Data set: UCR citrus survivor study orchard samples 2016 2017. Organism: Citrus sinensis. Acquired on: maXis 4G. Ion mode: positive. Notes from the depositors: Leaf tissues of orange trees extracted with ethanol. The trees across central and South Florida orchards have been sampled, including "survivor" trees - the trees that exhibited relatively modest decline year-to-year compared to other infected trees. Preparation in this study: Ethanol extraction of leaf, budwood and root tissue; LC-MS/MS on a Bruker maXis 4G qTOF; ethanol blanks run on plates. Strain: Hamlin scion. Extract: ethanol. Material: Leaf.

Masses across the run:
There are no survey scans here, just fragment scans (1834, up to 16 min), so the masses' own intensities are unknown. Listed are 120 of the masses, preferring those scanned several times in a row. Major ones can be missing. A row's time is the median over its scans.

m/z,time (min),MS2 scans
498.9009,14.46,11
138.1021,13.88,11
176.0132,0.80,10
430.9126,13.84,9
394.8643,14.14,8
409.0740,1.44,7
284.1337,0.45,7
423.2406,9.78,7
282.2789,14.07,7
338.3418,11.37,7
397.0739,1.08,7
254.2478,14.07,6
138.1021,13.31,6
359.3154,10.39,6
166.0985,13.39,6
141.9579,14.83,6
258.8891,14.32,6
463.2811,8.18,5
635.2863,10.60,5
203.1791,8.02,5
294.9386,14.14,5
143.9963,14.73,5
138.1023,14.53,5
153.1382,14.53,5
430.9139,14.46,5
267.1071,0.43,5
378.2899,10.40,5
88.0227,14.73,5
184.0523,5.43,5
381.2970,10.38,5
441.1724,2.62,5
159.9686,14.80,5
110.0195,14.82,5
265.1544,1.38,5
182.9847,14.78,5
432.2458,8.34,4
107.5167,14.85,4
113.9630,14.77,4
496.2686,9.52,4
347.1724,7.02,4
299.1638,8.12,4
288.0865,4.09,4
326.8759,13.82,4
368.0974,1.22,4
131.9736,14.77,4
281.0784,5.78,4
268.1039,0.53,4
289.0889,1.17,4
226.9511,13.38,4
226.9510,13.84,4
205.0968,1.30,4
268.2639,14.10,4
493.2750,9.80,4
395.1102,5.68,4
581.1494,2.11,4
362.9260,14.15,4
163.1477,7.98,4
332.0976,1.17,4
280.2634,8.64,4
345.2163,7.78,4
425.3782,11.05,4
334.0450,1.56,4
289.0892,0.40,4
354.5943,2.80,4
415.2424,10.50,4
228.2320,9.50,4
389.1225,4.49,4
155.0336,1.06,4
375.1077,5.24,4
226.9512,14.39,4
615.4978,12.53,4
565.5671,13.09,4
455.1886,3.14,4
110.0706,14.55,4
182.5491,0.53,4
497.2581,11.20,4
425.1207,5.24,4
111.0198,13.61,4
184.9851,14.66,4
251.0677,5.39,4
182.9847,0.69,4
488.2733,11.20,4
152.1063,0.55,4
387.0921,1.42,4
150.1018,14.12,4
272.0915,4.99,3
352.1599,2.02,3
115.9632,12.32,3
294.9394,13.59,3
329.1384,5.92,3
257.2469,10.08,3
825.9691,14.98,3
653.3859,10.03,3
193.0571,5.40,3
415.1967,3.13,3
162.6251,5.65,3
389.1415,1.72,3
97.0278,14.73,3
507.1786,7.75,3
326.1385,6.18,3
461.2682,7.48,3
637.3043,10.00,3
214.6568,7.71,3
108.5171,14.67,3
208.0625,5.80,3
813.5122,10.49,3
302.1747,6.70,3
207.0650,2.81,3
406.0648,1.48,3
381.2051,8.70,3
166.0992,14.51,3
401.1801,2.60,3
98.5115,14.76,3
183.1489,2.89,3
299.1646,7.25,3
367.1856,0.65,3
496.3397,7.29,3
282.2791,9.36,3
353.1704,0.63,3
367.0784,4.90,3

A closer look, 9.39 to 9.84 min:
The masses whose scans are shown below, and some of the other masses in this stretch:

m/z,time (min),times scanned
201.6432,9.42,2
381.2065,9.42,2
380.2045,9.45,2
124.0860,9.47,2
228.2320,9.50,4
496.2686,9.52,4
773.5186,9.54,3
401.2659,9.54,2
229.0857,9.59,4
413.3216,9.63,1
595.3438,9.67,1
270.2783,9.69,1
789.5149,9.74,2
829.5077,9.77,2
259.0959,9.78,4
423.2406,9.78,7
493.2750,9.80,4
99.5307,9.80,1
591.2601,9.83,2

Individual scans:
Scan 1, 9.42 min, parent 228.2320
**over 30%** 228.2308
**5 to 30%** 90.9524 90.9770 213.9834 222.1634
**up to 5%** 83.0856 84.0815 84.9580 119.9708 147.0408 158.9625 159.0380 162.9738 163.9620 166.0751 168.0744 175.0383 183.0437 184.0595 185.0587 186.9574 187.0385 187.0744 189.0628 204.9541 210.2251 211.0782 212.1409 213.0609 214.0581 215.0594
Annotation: Ion formula probably C14H30NO+.

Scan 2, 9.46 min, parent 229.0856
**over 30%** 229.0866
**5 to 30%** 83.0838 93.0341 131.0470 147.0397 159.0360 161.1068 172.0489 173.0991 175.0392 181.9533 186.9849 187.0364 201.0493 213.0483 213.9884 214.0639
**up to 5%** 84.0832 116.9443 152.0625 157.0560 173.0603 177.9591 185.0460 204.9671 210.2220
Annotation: Ion formula probably C14H13O3+.

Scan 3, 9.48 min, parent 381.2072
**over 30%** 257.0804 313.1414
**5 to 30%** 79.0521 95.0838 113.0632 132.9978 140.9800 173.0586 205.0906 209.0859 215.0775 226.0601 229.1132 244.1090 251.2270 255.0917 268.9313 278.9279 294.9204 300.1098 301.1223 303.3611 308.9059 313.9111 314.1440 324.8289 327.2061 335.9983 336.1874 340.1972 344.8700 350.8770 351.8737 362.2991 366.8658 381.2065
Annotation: Ion formula probably C24H29O4+. A better scan would help confirm this.
Peak assignments:
- 381.2065 C24H29O4+ precursor
- 313.1414 C19H21O4+
- 301.1223 C21H17O2+
- 257.0804 C15H13O4+
- 173.0586 C11H9O2+

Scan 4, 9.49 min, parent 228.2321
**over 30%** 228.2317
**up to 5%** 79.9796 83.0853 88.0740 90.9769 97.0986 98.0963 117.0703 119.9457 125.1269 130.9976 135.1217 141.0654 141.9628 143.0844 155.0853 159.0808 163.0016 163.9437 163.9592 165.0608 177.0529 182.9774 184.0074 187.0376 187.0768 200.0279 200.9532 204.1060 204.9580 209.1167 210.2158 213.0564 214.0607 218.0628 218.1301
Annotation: Ion formula probably C14H30NO+.

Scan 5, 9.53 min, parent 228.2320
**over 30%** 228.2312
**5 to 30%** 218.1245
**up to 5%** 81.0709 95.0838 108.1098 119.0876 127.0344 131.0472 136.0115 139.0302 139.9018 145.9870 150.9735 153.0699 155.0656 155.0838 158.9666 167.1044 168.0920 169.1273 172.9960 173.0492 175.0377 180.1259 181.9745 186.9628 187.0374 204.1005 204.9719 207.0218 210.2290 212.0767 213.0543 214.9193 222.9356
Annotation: Ion formula probably C14H30NO+.

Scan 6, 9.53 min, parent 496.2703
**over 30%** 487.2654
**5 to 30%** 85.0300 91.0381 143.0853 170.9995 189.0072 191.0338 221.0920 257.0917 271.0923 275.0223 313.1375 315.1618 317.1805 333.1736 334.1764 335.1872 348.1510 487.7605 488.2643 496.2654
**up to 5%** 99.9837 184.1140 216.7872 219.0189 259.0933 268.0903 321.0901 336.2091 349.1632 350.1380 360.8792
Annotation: Small ions: 143.0853 C11H11+, 91.0381 C3H7O3+.

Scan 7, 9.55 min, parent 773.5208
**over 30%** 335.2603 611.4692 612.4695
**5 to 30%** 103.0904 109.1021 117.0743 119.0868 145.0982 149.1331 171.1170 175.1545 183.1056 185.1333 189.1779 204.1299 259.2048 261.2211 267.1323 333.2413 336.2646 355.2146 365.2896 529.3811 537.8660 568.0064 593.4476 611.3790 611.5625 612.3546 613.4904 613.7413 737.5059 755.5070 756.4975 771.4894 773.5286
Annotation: Ion formula probably C46H69N4O6+.
Peak assignments:
- 755.5070 C46H67N4O5+
- 612.3546 C38H48N2O5+•
- 611.4692 C40H59N4O+
- 611.3790 C34H51N4O6+
- 593.4476 C41H57N2O+
- 355.2146 C25H27N2+
- 335.2603 C24H33N+•
- 333.2413 C21H33O3+
- 267.1323 C13H19N2O4+
- 261.2211 C18H29O+
- 259.2048 C18H27O+
- 175.1545 C7H19N4O+
- 171.1170 C13H15+

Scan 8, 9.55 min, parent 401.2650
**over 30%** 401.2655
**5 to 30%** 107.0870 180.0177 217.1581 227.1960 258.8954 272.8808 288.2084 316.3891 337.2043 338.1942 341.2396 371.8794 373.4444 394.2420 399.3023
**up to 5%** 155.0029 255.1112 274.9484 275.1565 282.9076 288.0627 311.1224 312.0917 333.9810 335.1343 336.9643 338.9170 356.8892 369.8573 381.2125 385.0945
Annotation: Ion formula probably C23H38NaO4+. This ion alone may not settle the call.

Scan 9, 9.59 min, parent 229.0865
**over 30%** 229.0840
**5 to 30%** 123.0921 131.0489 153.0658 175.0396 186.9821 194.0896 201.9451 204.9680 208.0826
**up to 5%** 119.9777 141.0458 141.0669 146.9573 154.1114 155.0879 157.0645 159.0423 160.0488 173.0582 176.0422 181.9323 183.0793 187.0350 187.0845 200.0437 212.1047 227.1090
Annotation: Composition C14H13O3+; not identified further. A better scan would help confirm this.

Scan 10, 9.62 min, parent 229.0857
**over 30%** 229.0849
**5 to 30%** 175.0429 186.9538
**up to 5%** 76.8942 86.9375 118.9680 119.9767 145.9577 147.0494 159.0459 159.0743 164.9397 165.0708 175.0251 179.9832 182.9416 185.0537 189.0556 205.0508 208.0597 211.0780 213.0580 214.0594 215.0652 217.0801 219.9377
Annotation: Ion formula probably C14H13O3+.

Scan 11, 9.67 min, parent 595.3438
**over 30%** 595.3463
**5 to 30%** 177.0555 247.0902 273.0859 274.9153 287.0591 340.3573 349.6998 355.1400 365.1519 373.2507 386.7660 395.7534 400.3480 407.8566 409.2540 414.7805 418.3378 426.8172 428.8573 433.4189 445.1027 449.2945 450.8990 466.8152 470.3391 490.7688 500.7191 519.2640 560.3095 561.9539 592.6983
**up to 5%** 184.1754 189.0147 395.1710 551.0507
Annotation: Ion formula probably C30H52NaO10+. This ion alone may not settle the call.

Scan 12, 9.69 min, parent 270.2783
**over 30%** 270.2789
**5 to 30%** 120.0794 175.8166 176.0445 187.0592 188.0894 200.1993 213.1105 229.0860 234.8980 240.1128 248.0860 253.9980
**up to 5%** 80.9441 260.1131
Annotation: Ion formula probably C17H36NO+. A better scan would help confirm this.

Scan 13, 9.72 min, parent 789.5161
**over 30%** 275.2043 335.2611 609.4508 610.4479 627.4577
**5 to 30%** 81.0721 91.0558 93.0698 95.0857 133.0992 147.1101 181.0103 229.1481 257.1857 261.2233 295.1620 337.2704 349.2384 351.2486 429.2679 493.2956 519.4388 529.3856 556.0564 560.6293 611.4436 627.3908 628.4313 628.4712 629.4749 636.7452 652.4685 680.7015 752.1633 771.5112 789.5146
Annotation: Mass differences fit C6H12O6 to 609.4508. Small ions: 95.0857 C7H11+, 93.0698 C7H9+.

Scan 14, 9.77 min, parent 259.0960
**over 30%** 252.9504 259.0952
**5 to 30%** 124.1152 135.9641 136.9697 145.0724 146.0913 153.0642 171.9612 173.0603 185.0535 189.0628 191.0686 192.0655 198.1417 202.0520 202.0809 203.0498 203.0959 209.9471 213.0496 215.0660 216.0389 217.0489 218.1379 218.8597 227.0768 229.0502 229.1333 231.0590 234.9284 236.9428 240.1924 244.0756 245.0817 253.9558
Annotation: Ion formula probably C15H15O4+.

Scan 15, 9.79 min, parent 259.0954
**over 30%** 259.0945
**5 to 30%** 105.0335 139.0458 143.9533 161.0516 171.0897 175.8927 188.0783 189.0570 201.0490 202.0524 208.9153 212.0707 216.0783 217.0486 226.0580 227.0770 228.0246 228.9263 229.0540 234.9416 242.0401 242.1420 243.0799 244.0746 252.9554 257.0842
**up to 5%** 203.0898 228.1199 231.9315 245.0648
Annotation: Composition C15H15O4+; not identified further. A better scan would help confirm this. Much of the strong signal is not assigned to this ion.

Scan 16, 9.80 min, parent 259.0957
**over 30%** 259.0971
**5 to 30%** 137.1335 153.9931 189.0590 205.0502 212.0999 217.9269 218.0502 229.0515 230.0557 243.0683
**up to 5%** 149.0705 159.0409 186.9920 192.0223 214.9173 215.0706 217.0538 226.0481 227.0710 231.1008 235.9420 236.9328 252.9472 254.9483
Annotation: Ion formula probably C15H15O4+.

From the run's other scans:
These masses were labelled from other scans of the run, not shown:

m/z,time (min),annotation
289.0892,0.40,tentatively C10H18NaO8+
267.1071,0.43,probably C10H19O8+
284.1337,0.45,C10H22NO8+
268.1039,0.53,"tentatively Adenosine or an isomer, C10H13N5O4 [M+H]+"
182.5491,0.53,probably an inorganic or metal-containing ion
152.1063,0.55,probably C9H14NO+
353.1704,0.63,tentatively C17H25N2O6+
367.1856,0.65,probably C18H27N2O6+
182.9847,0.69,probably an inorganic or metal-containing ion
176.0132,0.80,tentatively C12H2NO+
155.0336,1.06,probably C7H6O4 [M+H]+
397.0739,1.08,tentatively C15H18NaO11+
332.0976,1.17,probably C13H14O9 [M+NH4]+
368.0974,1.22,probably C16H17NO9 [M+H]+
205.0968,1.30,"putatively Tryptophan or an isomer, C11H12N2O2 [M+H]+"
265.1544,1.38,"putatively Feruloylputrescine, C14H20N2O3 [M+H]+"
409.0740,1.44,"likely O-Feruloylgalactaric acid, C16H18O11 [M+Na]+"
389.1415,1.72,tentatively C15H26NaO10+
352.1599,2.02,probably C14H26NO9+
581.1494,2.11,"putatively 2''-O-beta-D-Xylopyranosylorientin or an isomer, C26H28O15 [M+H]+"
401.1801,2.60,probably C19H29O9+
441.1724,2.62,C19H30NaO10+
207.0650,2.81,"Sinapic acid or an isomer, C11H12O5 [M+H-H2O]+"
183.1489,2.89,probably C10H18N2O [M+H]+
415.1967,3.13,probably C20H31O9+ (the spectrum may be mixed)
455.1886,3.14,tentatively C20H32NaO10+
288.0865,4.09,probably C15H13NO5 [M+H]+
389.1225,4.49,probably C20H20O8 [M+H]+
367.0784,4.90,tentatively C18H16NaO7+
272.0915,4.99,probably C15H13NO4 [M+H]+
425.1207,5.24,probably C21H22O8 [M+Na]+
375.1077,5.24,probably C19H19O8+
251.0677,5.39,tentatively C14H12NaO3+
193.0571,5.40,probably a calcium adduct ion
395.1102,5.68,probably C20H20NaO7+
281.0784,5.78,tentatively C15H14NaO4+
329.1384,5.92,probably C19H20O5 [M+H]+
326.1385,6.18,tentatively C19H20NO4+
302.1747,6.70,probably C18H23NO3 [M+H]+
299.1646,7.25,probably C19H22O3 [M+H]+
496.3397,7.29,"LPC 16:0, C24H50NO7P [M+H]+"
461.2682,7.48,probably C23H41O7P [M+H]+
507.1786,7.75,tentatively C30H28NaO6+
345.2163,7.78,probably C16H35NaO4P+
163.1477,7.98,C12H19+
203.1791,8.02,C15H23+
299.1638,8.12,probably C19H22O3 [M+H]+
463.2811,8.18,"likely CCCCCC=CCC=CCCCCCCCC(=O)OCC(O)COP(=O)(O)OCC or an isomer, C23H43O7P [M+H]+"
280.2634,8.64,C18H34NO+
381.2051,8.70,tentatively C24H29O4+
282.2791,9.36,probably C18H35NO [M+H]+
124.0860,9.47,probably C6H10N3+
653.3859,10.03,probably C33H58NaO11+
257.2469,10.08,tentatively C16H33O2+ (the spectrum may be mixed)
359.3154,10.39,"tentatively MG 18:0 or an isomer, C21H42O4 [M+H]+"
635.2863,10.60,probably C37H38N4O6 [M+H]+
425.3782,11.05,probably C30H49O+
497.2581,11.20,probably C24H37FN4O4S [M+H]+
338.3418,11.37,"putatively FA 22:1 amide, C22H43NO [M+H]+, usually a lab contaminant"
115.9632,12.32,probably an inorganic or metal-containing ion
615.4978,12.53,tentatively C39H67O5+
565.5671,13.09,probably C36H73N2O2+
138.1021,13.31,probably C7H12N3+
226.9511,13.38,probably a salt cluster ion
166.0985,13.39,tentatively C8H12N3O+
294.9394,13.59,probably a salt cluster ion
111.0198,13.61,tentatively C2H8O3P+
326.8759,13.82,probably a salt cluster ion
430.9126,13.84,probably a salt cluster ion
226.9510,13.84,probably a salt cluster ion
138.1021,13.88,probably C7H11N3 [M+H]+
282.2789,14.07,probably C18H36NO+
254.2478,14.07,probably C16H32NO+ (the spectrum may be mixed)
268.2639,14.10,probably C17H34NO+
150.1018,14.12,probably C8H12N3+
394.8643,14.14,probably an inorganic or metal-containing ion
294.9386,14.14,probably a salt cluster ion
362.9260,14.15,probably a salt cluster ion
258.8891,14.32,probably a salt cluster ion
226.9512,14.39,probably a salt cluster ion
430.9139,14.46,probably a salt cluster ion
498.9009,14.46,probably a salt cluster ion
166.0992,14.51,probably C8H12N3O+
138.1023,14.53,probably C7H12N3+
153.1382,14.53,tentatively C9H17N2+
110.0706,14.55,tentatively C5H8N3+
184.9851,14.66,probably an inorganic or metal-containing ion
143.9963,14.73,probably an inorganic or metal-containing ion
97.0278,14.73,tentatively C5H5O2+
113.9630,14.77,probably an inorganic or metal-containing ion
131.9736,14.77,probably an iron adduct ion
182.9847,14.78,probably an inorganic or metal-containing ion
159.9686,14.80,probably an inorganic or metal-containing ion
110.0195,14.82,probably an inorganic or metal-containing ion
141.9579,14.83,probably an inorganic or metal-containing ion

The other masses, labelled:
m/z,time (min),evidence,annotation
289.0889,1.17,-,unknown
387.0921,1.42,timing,probably [M+H]+ of the molecule that gives 409.0740 (likely O-Feruloylgalactaric acid)
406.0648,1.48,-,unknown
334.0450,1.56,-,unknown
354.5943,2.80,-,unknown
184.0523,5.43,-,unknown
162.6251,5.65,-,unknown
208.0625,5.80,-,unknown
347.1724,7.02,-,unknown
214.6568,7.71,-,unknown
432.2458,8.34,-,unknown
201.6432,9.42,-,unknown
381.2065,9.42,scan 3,tentatively C24H29O4+
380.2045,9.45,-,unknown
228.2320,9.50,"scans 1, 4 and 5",tentatively C14H30NO+
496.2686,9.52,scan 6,unknown
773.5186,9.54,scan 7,tentatively C46H69N4O6+
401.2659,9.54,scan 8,tentatively C23H38NaO4+
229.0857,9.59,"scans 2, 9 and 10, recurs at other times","tentatively C14H13O3+ (perhaps background, or a peak's tail)"
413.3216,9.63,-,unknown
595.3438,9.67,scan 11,tentatively C30H52NaO10+
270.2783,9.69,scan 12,tentatively C17H36NO+
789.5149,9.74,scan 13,unknown
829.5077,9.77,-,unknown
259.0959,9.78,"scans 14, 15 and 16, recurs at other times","tentatively C15H15O4+ (perhaps background, or a peak's tail)"
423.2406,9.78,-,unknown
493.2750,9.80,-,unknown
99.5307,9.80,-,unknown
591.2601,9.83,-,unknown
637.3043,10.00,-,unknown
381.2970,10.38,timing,probably [M+Na]+ of the molecule that gives 359.3154 (tentatively MG 18:0 or an isomer)
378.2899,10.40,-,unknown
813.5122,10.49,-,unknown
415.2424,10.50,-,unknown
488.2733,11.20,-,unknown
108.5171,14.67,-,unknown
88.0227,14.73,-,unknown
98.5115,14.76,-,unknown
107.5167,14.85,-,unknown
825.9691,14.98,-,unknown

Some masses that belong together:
- At 1.44 min, 2 masses probably come from one molecule, likely O-Feruloylgalactaric acid (C16H18O11): 409.0740 [M+Na]+ and 387.0921 [M+H]+.
- At 10.39 min, 2 masses probably come from one molecule, tentatively MG 18:0 or an isomer (C21H42O4): 359.3154 [M+H]+ and 381.2970 [M+Na]+.